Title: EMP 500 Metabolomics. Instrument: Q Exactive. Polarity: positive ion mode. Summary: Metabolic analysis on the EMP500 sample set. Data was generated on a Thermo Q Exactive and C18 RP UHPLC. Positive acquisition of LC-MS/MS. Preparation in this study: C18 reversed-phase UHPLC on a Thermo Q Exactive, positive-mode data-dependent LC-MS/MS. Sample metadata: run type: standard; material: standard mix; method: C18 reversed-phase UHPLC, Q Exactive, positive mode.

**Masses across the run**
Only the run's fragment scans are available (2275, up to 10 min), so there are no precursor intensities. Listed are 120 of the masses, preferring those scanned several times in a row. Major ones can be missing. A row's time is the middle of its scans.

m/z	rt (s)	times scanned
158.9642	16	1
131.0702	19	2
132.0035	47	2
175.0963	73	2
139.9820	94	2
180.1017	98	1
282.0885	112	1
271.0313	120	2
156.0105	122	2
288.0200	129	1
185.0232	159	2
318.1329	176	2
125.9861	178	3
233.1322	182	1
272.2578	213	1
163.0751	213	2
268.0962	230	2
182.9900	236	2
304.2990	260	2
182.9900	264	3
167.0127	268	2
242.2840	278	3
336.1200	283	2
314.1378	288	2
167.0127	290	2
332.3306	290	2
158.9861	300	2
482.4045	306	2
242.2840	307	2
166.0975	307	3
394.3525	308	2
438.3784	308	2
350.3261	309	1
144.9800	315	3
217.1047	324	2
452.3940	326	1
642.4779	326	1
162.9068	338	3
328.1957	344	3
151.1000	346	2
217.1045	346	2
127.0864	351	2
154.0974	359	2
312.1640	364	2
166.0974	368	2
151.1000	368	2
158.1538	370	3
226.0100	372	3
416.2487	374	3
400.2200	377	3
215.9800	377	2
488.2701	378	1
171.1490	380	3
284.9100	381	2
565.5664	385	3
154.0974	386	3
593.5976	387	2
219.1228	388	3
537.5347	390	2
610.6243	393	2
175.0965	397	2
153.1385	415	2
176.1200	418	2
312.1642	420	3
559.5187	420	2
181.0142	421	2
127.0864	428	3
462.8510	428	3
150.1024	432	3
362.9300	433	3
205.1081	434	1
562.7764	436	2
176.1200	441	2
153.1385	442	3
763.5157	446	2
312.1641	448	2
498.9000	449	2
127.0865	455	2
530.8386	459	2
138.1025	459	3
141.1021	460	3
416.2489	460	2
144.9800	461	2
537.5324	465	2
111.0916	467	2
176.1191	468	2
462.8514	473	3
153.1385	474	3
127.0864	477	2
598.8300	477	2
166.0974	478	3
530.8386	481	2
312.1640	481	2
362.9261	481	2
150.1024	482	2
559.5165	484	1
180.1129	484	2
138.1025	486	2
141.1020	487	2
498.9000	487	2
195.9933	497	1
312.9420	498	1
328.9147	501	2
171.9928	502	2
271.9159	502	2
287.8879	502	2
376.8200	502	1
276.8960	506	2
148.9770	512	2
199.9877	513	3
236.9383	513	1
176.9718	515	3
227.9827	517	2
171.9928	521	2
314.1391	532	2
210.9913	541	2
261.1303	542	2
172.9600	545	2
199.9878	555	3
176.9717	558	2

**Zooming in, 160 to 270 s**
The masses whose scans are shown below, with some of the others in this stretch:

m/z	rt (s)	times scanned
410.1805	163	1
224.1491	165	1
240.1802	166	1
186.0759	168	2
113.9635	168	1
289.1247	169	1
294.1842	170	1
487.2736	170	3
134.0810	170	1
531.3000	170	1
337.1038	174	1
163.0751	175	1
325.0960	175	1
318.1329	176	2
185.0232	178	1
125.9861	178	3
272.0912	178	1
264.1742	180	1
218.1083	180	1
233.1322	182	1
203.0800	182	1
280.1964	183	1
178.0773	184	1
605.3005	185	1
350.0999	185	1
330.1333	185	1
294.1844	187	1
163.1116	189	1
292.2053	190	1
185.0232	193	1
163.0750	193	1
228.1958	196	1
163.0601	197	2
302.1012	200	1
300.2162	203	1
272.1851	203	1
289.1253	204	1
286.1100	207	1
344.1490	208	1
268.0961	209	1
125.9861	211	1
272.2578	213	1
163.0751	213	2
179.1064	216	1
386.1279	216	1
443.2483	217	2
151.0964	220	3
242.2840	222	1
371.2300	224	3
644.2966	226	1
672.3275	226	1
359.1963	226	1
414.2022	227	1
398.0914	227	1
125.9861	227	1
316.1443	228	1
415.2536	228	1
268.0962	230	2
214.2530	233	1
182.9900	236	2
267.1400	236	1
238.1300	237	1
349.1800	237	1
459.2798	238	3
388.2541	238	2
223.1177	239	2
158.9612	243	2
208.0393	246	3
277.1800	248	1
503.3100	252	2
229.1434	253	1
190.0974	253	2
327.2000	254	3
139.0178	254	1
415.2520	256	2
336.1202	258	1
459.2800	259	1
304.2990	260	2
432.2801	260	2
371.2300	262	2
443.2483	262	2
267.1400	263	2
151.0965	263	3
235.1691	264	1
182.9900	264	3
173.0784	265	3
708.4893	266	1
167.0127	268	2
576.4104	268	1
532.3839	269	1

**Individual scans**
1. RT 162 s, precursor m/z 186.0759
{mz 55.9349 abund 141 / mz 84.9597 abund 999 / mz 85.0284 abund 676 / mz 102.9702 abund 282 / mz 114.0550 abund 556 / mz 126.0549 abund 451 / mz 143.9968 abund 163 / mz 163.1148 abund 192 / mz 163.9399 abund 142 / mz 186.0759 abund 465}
The ion is C8H12NO4+.

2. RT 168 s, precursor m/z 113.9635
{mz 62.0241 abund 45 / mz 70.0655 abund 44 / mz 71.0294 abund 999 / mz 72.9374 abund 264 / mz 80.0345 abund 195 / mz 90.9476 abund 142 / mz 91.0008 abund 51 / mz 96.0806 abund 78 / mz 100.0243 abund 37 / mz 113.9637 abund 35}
Probably not a sample metabolite as such: iron adduct ion, FeC2H4NO+. This scan alone may not settle the call. (p = 0.95)

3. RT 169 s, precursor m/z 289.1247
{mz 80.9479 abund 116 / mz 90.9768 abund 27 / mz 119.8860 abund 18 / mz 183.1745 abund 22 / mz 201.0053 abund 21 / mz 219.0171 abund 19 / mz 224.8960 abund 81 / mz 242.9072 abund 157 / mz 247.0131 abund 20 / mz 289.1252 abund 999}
Likely inorganic or metal-containing ion. (p = 0.80)

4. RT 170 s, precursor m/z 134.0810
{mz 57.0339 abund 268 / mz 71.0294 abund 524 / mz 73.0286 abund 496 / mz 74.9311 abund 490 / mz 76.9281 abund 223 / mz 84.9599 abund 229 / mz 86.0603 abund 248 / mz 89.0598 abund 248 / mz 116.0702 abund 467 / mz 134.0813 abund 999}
Neutral losses: H2O to 116.0702, CH3NO to 89.0598. Low-mass fragments fit 116.0702 C5H10NO2+, 89.0598 C4H9O2+, 86.0603 C4H8NO+, 73.0286 C3H5O2+, 57.0339 C3H5O+. Possible markers: 89.0598 (polyethylene glycol unit).

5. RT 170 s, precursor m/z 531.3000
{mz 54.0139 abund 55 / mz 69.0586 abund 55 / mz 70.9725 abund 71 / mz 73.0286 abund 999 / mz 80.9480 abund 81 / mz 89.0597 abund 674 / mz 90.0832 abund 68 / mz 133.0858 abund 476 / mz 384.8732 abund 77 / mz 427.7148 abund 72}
Ion formula probably C23H47O13+. (p = 0.70).
Assigned peaks:
- 73.0286 = C3H5O2+
- 89.0597 = C4H9O2+
Structure candidates for C23H46O13 [M+H]+, most likely first:
- O=C(O)CCOCCOCCOCCOCCOCCOCCOCCOCCOCCOCCO, p=0.11
- O=COCCOCCOCCOCCOCCOCCOCCOCCOCCOCCOCCO (in silico), p=0.07
- COC(=O)COCCOCCOCCOCCOCCOCCOCCOCCOCCOCCO, p=0.06
- none of these, p=0.76

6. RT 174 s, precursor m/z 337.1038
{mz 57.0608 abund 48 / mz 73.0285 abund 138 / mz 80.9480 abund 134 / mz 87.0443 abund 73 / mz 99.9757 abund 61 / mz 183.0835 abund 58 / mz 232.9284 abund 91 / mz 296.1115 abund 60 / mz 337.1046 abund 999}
Ion formula probably C15H17N2O7+. May be an in-source fragment.

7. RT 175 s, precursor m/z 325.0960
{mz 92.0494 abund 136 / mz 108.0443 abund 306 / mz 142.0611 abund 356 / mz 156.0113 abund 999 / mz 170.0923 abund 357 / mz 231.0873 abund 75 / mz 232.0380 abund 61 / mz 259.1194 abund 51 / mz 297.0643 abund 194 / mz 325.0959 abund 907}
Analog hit: sulfacytine | CCn1ccc(NS(=O)(=O)c2ccc(N)cc2)nc1=O | [M+H]+ | delta +30.0106 | +CH2O. (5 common, 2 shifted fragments) Formula C13H16N4O4S, [M+H]+. The scaffold is a hypothesis.
Assigned peaks:
- 92.0494 = C6H6N+
- 108.0443 = C6H6NO+
- 142.0611 = C5H8N3O2+
- 156.0113 = C6H6NO2S+
- 170.0923 = C7H12N3O2+
- 325.0959 = C13H17N4O4S+ (precursor)

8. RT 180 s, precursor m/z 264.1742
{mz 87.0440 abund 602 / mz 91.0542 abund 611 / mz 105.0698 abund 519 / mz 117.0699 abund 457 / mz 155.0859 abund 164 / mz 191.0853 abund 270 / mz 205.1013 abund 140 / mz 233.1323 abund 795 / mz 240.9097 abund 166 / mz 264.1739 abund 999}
[M+H]+ of C19H21N, probably Nortriptyline, CNCCC=C1c2ccccc2CCc2ccccc21. (p = 0.72).
Assigned peaks:
- 91.0542 = C7H7+ benzyl/tropylium
- 105.0698 = C8H9+
- 117.0699 = C9H9+
- 155.0859 = C12H11+
- 191.0853 = C15H11+
- 205.1013 = C16H13+ from *C=C1c2ccccc2CCc2ccccc21
- 233.1323 = C18H17+
- 264.1739 = C19H22N+ (precursor)
Structure candidates for C19H21N [M+H]+, most likely first:
- Nortriptyline, CNCCC=C1c2ccccc2CCc2ccccc21, p=0.72
- none of these, p=0.28

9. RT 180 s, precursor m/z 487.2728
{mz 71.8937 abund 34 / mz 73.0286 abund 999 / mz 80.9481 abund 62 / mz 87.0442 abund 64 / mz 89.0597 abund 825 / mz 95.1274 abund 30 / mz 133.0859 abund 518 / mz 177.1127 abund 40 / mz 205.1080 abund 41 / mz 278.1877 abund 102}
Ion formula probably C21H43O12+. (p = 0.54).
Assigned peaks:
- 73.0286 = C3H5O2+
- 87.0442 = C4H7O2+
- 89.0597 = C4H9O2+
- 177.1127 = C8H17O4+
- 205.1080 = C9H17O5+
Structure candidates for C21H42O12 [M+H]+, most likely first:
- O=COCCOCCOCCOCCOCCOCCOCCOCCOCCOCCO (in silico), p=0.14
- none of these, p=0.86

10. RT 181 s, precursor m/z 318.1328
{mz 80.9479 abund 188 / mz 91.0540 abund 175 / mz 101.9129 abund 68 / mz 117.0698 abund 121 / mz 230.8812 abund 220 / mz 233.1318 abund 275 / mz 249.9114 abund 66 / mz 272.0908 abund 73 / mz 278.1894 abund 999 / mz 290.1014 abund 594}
Ion formula probably C17H20NO5+. This scan alone may not settle the call. Some main peaks are unassigned, so the spectrum may be mixed.

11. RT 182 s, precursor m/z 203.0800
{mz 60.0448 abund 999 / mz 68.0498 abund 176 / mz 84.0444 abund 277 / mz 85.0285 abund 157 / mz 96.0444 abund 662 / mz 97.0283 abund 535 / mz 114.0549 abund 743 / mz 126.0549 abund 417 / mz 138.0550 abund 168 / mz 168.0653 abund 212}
Low-mass fragments fit 138.0550 C7H8NO2+, 126.0549 C6H8NO2+, 114.0549 C5H8NO2+, 97.0283 C5H5O2+, 96.0444 C5H6NO+, 85.0285 C4H5O2+, 84.0444 C4H6NO+, 68.0498 C4H6N+, 60.0448 C2H6NO+. Possible markers: 84.0444 (glutamate or glutamine fragment).

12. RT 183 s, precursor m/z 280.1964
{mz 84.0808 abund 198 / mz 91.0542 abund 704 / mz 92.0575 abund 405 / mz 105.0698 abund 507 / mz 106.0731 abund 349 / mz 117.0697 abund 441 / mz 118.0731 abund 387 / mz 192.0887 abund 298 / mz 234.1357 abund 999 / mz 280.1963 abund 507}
Ion formula probably C20H24N+. The selected precursor is its M+2 isotope peak.

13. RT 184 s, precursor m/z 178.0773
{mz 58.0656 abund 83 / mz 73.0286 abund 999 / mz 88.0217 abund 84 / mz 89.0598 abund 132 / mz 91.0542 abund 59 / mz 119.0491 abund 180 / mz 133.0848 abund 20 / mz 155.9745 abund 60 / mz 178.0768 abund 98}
Not annotated.

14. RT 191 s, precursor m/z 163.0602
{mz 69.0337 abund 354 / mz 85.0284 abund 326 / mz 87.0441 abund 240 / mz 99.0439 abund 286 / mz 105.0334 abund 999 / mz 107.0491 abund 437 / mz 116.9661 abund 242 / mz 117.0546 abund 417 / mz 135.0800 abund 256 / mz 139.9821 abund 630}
Ion formula probably C6H11O5+. Some main peaks are unassigned, so the spectrum may be mixed.

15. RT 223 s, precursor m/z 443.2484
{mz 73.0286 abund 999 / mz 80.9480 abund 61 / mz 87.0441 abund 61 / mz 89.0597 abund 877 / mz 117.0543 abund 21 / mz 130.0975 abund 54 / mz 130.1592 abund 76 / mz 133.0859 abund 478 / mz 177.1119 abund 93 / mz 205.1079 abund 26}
Likely formula C19H38O11 ([M+H]+, ion C19H39O11+). (p = 0.76).
Assigned peaks:
- 73.0286 = C3H5O2+
- 87.0441 = C4H7O2+
- 89.0597 = C4H9O2+
- 177.1119 = C8H17O4+
Structure candidates for C19H38O11 [M+H]+, most likely first:
- O=COCCOCCOCCOCCOCCOCCOCCOCCOCCO (in silico), p=0.17
- O=C(O)CCOCCOCCOCCOCCOCCOCCOCCOCCO, p=0.05
- none of these, p=0.78

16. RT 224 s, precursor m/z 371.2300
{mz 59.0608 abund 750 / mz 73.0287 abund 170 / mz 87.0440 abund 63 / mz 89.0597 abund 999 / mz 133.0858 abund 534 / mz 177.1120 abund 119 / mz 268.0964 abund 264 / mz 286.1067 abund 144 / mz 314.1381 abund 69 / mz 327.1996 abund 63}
Low-mass fragments fit 89.0597 C4H9O2+, 87.0440 C4H7O2+, 73.0287 C3H5O2+, 59.0608 C2H7N2+. Possible markers: 89.0597 (polyethylene glycol unit).

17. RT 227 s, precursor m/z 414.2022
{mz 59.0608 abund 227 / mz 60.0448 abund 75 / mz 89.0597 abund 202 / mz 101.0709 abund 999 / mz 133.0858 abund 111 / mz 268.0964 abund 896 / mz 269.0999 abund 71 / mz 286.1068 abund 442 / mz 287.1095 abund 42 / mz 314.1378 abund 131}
Formula candidates: C22H28N3O5+ 0.33. Low-mass fragments fit 101.0709 C4H9N2O+, 89.0597 C4H9O2+, 60.0448 C2H6NO+, 59.0608 C2H7N2+. Possible markers: 89.0597 (polyethylene glycol unit).

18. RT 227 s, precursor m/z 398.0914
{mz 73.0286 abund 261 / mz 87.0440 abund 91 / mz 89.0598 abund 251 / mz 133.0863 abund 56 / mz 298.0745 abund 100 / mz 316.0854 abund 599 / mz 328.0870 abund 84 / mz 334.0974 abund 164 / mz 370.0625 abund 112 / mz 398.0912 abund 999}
Low-mass fragments fit 89.0598 C4H9O2+, 87.0440 C4H7O2+, 73.0286 C3H5O2+. Possible markers: 89.0598 (polyethylene glycol unit).

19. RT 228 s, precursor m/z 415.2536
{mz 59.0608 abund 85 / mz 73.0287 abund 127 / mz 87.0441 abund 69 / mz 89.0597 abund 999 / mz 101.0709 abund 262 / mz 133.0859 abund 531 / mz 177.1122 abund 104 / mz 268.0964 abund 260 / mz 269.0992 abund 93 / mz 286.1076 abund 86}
[M+H]+ of C18H38O10, probably Nonaethylene glycol, OCCOCCOCCOCCOCCOCCOCCOCCOCCO. (p = 0.83). Likely class: Organooxygen compounds. This scan alone may not settle the call.
Assigned peaks:
- 73.0287 = C3H5O2+
- 87.0441 = C4H7O2+
- 89.0597 = C4H9O2+ from *CCOCCO
- 177.1122 = C8H17O4+ from *CCOCCOCCOCCO
Structure candidates for C18H38O10 [M+H]+, most likely first:
- Nonaethylene glycol, OCCOCCOCCOCCOCCOCCOCCOCCOCCO, p=0.83
- none of these, p=0.17

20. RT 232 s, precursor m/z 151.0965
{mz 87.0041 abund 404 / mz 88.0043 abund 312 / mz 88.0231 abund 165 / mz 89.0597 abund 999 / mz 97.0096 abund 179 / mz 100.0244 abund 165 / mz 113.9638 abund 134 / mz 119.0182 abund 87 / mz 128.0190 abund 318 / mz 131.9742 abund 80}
[M+H]+ of C6H14O4, probably Triethylene glycol, OCCOCCOCCO. Some main peaks are unassigned, so the spectrum may be mixed.

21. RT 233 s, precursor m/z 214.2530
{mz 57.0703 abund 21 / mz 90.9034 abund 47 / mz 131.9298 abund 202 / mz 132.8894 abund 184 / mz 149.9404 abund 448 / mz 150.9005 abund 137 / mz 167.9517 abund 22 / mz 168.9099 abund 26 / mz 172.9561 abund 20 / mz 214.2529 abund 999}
Ion formula probably C14H32N+.

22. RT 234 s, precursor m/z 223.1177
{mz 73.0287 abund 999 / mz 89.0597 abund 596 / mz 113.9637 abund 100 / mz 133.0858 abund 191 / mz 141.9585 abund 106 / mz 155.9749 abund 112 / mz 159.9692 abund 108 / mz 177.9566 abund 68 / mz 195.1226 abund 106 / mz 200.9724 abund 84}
[M+H]+ of C9H18O6; best candidate, uncertain: 2-[2-[2-(2-hydroxyethoxy)ethoxy]ethoxy]ethyl formate, O=COCCOCCOCCOCCO. (p = 0.51).
Assigned peaks:
- 73.0287 = C3H5O2+
- 89.0597 = C4H9O2+
- 195.1226 = C8H19O5+
Structure candidates for C9H18O6 [M+H]+, most likely first:
- 2-[2-[2-(2-hydroxyethoxy)ethoxy]ethoxy]ethyl formate, O=COCCOCCOCCOCCO, p=0.51
- none of these, p=0.49

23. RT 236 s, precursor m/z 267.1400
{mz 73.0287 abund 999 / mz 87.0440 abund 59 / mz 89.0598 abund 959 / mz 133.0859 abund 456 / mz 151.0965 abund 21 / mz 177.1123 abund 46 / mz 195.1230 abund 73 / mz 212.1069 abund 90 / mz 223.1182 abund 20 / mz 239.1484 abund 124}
Low-mass fragments fit 89.0598 C4H9O2+, 87.0440 C4H7O2+, 73.0287 C3H5O2+. Possible markers: 89.0598 (polyethylene glycol unit).

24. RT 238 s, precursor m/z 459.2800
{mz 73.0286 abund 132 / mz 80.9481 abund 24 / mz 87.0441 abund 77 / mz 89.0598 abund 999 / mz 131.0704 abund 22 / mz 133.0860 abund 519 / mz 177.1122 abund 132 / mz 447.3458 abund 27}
[M+H]+ of C20H42O11; best candidate, uncertain: decaethylene glycol, OCCOCCOCCOCCOCCOCCOCCOCCOCCOCCO. (p = 0.67). Likely class: Organooxygen compounds.
Assigned peaks:
- 73.0286 = C3H5O2+
- 87.0441 = C4H7O2+
- 89.0598 = C4H9O2+
- 177.1122 = C8H17O4+
Structure candidates for C20H42O11 [M+H]+, most likely first:
- decaethylene glycol, OCCOCCOCCOCCOCCOCCOCCOCCOCCOCCO, p=0.67
- none of these, p=0.33

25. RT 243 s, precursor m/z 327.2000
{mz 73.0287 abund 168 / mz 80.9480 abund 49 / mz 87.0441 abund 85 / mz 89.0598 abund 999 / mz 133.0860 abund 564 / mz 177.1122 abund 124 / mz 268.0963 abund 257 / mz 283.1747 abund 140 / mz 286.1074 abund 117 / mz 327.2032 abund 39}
[M+H]+ of C14H30O8, probably heptaethylene glycol, OCCOCCOCCOCCOCCOCCOCCO. (p = 0.73).
Assigned peaks:
- 73.0287 = C3H5O2+
- 87.0441 = C4H7O2+
- 89.0598 = C4H9O2+ from *CCOCCO
- 177.1122 = C8H17O4+ from *CCOCCOCCOCCO
- 283.1747 = C12H27O7+
- 327.2032 = C14H31O8+ (precursor)
Structure candidates for C14H30O8 [M+H]+, most likely first:
- heptaethylene glycol, OCCOCCOCCOCCOCCOCCOCCO, p=0.73
- none of these, p=0.27

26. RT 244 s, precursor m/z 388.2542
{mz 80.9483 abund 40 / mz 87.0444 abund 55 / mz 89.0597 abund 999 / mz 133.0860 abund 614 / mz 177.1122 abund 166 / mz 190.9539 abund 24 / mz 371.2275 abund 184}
[M+NH4]+ of C16H34O9, probably Octaethylene glycol, OCCOCCOCCOCCOCCOCCOCCOCCO. (p = 0.78). Likely class: Organooxygen compounds.
Assigned peaks:
- 87.0444 = C4H7O2+
- 89.0597 = C4H9O2+ from *CCOCCO
- 177.1122 = C8H17O4+ from *CCOCCOCCOCCO
- 371.2275 = C16H35O9+
Structure candidates for C16H34O9 [M+NH4]+, most likely first:
- Octaethylene glycol, OCCOCCOCCOCCOCCOCCOCCOCCO, p=0.78
- none of these, p=0.22

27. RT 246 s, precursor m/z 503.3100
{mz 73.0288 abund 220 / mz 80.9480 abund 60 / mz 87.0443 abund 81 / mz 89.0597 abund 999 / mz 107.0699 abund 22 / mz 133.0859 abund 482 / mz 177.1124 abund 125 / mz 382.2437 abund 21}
Ion formula probably C28H43N2O6+. This scan alone may not settle the call. (p = 0.83).
Assigned peaks:
- 73.0288 = C3H5O2+
- 87.0443 = C4H7O2+

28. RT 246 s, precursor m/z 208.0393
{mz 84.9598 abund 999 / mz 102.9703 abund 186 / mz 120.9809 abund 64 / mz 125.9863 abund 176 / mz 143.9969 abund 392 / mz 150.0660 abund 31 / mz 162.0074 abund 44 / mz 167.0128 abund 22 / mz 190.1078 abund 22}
Probably not a sample metabolite as such: calcium adduct ion, CaC7H10N3O2+. (p = 0.80)

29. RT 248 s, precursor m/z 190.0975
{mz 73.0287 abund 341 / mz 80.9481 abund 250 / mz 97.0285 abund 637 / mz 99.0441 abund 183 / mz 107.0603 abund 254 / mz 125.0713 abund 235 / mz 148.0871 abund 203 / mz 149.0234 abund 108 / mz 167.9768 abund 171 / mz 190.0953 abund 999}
Neutral losses: C2H2O to 148.0871. Low-mass fragments fit 148.0871 C8H10N3+, 107.0603 C6H7N2+.

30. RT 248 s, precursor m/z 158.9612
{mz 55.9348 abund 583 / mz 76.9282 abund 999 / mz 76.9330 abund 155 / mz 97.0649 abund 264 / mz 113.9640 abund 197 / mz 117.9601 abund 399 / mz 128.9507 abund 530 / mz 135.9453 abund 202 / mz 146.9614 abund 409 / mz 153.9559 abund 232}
Likely inorganic or metal-containing ion. (p = 0.80)

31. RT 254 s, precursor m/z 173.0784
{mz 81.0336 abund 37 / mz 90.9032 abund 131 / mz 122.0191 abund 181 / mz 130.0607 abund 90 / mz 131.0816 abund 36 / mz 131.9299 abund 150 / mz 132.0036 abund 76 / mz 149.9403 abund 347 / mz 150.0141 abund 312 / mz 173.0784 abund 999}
Ion formula probably C6H14NaO4+. Some main peaks are unassigned, so the spectrum may be mixed.

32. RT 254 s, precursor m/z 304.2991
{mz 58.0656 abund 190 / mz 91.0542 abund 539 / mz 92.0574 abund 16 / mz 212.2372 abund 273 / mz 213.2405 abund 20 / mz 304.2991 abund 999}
Likely Benzododecinium, CCCCCCCCCCCC[N+](C)(C)Cc1ccccc1 or a close isomer (C21H38N, [M]+). (p = 0.70). Likely class: Benzene and substituted derivatives.
Assigned peaks:
- 58.0656 = C3H8N+
- 91.0542 = C7H7+
- 212.2372 = C14H30N+
- 304.2991 = C21H38N+ (precursor)

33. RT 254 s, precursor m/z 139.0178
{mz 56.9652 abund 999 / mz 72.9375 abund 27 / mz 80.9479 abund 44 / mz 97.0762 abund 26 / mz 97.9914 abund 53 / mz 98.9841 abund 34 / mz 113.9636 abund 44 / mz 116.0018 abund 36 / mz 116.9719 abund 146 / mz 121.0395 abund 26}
Likely inorganic or metal-containing ion. (p = 0.80)

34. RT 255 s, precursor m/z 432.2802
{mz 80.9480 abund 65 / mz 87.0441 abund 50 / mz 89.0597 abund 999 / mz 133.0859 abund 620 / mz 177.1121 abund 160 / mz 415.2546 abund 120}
[M+NH4]+ of C18H38O10, probably Nonaethylene glycol, OCCOCCOCCOCCOCCOCCOCCOCCOCCO. (p = 0.88). Likely class: Organooxygen compounds.
Assigned peaks:
- 87.0441 = C4H7O2+
- 89.0597 = C4H9O2+ from *CCOCCO
- 177.1121 = C8H17O4+ from *CCOCCOCCOCCO
- 415.2546 = C18H39O10+
Structure candidates for C18H38O10 [M+NH4]+, most likely first:
- Nonaethylene glycol, OCCOCCOCCOCCOCCOCCOCCOCCOCCO, p=0.88
- none of these, p=0.12

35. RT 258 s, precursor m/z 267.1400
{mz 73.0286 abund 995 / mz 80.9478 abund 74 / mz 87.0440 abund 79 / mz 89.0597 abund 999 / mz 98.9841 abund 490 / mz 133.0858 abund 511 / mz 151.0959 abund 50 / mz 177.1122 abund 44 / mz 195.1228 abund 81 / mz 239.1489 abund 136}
Low-mass fragments fit 89.0597 C4H9O2+, 87.0440 C4H7O2+, 73.0286 C3H5O2+. Possible markers: 89.0597 (polyethylene glycol unit).

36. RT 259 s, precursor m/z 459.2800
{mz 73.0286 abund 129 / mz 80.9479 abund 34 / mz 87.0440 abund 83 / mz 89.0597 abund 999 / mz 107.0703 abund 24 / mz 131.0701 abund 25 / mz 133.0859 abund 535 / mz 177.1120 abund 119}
[M+H]+ of C20H42O11; best candidate, uncertain: decaethylene glycol, OCCOCCOCCOCCOCCOCCOCCOCCOCCOCCO. (p = 0.67). Likely class: Organooxygen compounds.
Assigned peaks:
- 73.0286 = C3H5O2+
- 87.0440 = C4H7O2+
- 89.0597 = C4H9O2+
- 177.1120 = C8H17O4+
Structure candidates for C20H42O11 [M+H]+, most likely first:
- decaethylene glycol, OCCOCCOCCOCCOCCOCCOCCOCCOCCOCCO, p=0.67
- none of these, p=0.33

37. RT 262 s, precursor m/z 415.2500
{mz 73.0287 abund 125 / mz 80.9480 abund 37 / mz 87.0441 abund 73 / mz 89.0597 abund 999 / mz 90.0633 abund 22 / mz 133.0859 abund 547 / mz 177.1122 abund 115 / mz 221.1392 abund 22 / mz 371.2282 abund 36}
Formula candidates: C22H39O5S+ 0.53. Top candidate: [M+H]+ of C22H38O5S. Assuming C22H39O5S+: peaks explained: 87.0441 C4H7O2+, 73.0287 C3H5O2+.

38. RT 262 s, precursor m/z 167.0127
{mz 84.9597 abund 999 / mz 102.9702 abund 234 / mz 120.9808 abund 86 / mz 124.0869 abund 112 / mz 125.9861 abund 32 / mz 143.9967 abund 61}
Probably not a sample metabolite as such: calcium adduct ion, CaC5H7N2O2+. (p = 0.86)

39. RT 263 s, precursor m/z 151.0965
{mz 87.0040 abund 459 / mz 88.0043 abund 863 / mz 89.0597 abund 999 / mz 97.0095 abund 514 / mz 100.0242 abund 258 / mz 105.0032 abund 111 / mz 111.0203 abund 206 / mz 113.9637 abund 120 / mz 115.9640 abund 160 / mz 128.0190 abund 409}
[M+H]+ of C6H14O4, probably Triethylene glycol, OCCOCCOCCO. Some main peaks are unassigned, so the spectrum may be mixed.

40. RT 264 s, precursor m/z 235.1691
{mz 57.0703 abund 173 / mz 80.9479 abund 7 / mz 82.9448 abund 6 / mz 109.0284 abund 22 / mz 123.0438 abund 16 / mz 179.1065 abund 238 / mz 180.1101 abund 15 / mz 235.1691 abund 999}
[M+H]+ of C15H22O2, probably 3,5-Ditert-butyl-4-hydroxybenzaldehyde, CC(C)(C)c1cc(C=O)cc(C(C)(C)C)c1O. (p = 0.88).
Assigned peaks:
- 57.0703 = C4H9+ from *C(C)(C)C
- 109.0284 = C6H5O2+
- 123.0438 = C7H7O2+
- 179.1065 = C11H15O2+ from *c1cc(C=O)cc(C(C)(C)C)c1O
- 235.1691 = C15H23O2+ (precursor)
Structure candidates for C15H22O2 [M+H]+, most likely first:
- 3,5-Ditert-butyl-4-hydroxybenzaldehyde, CC(C)(C)c1cc(C=O)cc(C(C)(C)C)c1O, p=0.88
- 3,5-Di-tert-butylsalicylaldehyde, CC(C)(C)c1cc(C=O)c(O)c(C(C)(C)C)c1, p=0.06
- none of these, p=0.06

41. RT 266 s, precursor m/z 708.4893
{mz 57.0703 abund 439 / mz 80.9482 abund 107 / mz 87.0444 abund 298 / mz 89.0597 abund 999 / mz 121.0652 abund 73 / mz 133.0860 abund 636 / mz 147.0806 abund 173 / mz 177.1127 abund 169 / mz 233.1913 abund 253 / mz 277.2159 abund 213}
[M+NH4]+ of C36H66O12, probably Octoxynol-11, CC(C)(C)CC(C)(C)c1ccc(OCCOCCOCCOCCOCCOCCOCCOCCOCCOCCOCCO)cc1. (p = 0.75). Likely class: Benzene and substituted derivatives.
Assigned peaks:
- 57.0703 = C4H9+ from *C(C)(C)C
- 87.0444 = C4H7O2+
- 89.0597 = C4H9O2+ from *CCOCCO
- 121.0652 = C8H9O+
- 147.0806 = C10H11O+
- 177.1127 = C8H17O4+ from *CCOCCOCCOCCO
- 277.2159 = C18H29O2+ from *CCOCCOc1ccc(C(C)(C)CC(C)(C)C)cc1
Structure candidates for C36H66O12 [M+NH4]+, most likely first:
- Octoxynol-11, CC(C)(C)CC(C)(C)c1ccc(OCCOCCOCCOCCOCCOCCOCCOCCOCCOCCOCCO)cc1, p=0.75
- CCCCCCCCc1ccc(OCCOCCOCCOCCOCCOCCOCCOCCOCCOCCOCCO)cc1, p=0.03
- none of these, p=0.22

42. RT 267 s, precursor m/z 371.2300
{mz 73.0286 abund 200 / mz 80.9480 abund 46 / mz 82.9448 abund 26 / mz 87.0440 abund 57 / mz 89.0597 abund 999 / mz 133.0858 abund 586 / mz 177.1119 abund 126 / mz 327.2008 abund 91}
Low-mass fragments fit 89.0597 C4H9O2+, 87.0440 C4H7O2+, 73.0286 C3H5O2+. Possible markers: 89.0597 (polyethylene glycol unit).

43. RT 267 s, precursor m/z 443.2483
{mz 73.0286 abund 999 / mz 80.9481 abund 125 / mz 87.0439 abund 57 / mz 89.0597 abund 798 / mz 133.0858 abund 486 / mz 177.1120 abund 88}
Likely formula C19H38O11 ([M+H]+, ion C19H39O11+). (p = 0.76).
Assigned peaks:
- 73.0286 = C3H5O2+
- 87.0439 = C4H7O2+
- 89.0597 = C4H9O2+
- 177.1120 = C8H17O4+
Structure candidates for C19H38O11 [M+H]+, most likely first:
- O=COCCOCCOCCOCCOCCOCCOCCOCCOCCO (in silico), p=0.17
- O=C(O)CCOCCOCCOCCOCCOCCOCCOCCOCCO, p=0.05
- none of these, p=0.78

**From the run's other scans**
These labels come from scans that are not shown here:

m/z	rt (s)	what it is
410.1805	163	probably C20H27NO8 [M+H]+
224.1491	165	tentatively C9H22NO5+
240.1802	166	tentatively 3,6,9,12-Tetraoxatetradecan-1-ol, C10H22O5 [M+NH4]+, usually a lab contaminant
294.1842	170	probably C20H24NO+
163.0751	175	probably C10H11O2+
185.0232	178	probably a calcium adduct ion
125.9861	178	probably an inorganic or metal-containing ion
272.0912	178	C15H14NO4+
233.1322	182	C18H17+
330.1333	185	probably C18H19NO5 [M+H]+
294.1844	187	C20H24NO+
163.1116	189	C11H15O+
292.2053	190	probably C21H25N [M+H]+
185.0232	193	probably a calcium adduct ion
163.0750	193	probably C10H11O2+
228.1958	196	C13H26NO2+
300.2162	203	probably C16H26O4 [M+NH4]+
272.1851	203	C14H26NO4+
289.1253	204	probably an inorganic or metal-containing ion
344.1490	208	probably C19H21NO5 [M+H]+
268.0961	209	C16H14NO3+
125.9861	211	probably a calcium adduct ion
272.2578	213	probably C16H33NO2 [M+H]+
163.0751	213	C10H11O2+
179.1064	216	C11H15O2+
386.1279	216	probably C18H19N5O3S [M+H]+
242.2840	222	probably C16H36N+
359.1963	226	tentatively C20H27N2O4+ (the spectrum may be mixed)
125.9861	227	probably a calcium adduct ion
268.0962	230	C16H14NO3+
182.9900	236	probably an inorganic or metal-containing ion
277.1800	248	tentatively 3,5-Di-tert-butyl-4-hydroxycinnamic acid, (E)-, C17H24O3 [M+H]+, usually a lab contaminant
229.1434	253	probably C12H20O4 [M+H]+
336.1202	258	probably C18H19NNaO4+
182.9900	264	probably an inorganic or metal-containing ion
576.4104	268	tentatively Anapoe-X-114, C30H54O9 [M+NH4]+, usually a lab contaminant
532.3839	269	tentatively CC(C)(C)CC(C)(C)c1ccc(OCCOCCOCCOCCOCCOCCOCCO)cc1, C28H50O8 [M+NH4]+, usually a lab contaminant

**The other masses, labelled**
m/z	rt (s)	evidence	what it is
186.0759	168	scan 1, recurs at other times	probably C8H12NO4+ (perhaps background, or a peak's tail)
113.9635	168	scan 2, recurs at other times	probably an iron adduct ion (perhaps background, or a peak's tail)
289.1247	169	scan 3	probably an inorganic or metal-containing ion
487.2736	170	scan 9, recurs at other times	tentatively C21H43O12+ (perhaps background, or a peak's tail)
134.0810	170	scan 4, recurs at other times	unknown (perhaps background, or a peak's tail)
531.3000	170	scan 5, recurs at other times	tentatively C23H47O13+ (perhaps background, or a peak's tail)
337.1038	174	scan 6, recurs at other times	tentatively C15H17N2O7+ (perhaps background, or a peak's tail)
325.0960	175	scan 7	probably C13H16N4O4S [M+H]+
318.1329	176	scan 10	tentatively C17H20NO5+ (the spectrum may be mixed)
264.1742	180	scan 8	likely Nortriptyline, C19H21N [M+H]+
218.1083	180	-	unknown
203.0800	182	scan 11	unknown
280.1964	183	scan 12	perhaps an isotope peak of C20H24N+
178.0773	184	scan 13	unknown
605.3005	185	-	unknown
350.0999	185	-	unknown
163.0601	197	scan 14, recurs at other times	tentatively C6H11O5+ (the spectrum may be mixed) (perhaps background, or a peak's tail)
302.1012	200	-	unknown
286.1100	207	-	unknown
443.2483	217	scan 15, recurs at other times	probably C19H38O11 [M+H]+ (perhaps background, or a peak's tail)
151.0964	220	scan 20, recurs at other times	likely Triethylene glycol, C6H14O4 [M+H]+ (the spectrum may be mixed), usually a lab contaminant (perhaps background, or a peak's tail)
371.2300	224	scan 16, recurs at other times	unknown (perhaps background, or a peak's tail)
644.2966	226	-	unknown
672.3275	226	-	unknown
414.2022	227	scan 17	unknown
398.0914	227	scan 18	unknown
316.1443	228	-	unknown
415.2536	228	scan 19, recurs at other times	likely Nonaethylene glycol, C18H38O10 [M+H]+, usually a lab contaminant (perhaps background, or a peak's tail)
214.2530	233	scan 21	tentatively C14H32N+
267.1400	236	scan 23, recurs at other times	unknown (perhaps background, or a peak's tail)
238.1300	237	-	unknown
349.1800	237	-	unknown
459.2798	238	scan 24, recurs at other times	tentatively decaethylene glycol, C20H42O11 [M+H]+, usually a lab contaminant (perhaps background, or a peak's tail)
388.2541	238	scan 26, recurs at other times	likely Octaethylene glycol, C16H34O9 [M+NH4]+, usually a lab contaminant (perhaps background, or a peak's tail)
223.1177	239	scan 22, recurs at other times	tentatively 2-[2-[2-(2-hydroxyethoxy)ethoxy]ethoxy]ethyl formate, C9H18O6 [M+H]+, usually a lab contaminant (perhaps background, or a peak's tail)
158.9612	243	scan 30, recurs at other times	probably an inorganic or metal-containing ion (perhaps background, or a peak's tail)
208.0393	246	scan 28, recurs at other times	probably a calcium adduct ion (perhaps background, or a peak's tail)
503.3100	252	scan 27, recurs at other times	tentatively C28H43N2O6+ (perhaps background, or a peak's tail)
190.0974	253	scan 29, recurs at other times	unknown (perhaps background, or a peak's tail)
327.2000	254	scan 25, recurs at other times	likely heptaethylene glycol, C14H30O8 [M+H]+, usually a lab contaminant (perhaps background, or a peak's tail)
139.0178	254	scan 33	probably an inorganic or metal-containing ion
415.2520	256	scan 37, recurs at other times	unknown (perhaps background, or a peak's tail)
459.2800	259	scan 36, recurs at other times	tentatively decaethylene glycol, C20H42O11 [M+H]+, usually a lab contaminant (perhaps background, or a peak's tail)
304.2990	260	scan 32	likely Benzododecinium or an isomer, C21H38N [M]+, usually a lab contaminant
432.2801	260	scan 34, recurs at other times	likely Nonaethylene glycol, C18H38O10 [M+NH4]+, usually a lab contaminant (perhaps background, or a peak's tail)
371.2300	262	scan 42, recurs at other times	unknown (perhaps background, or a peak's tail)
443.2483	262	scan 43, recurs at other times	probably C19H38O11 [M+H]+ (perhaps background, or a peak's tail)
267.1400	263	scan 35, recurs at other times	unknown (perhaps background, or a peak's tail)
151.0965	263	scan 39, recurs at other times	likely Triethylene glycol, C6H14O4 [M+H]+ (the spectrum may be mixed), usually a lab contaminant (perhaps background, or a peak's tail)
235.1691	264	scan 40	likely 3,5-Ditert-butyl-4-hydroxybenzaldehyde, C15H22O2 [M+H]+, usually a lab contaminant
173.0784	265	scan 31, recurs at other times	tentatively C6H14NaO4+ (the spectrum may be mixed) (perhaps background, or a peak's tail)
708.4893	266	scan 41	likely Octoxynol-11, C36H66O12 [M+NH4]+, usually a lab contaminant
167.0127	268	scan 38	probably a calcium adduct ion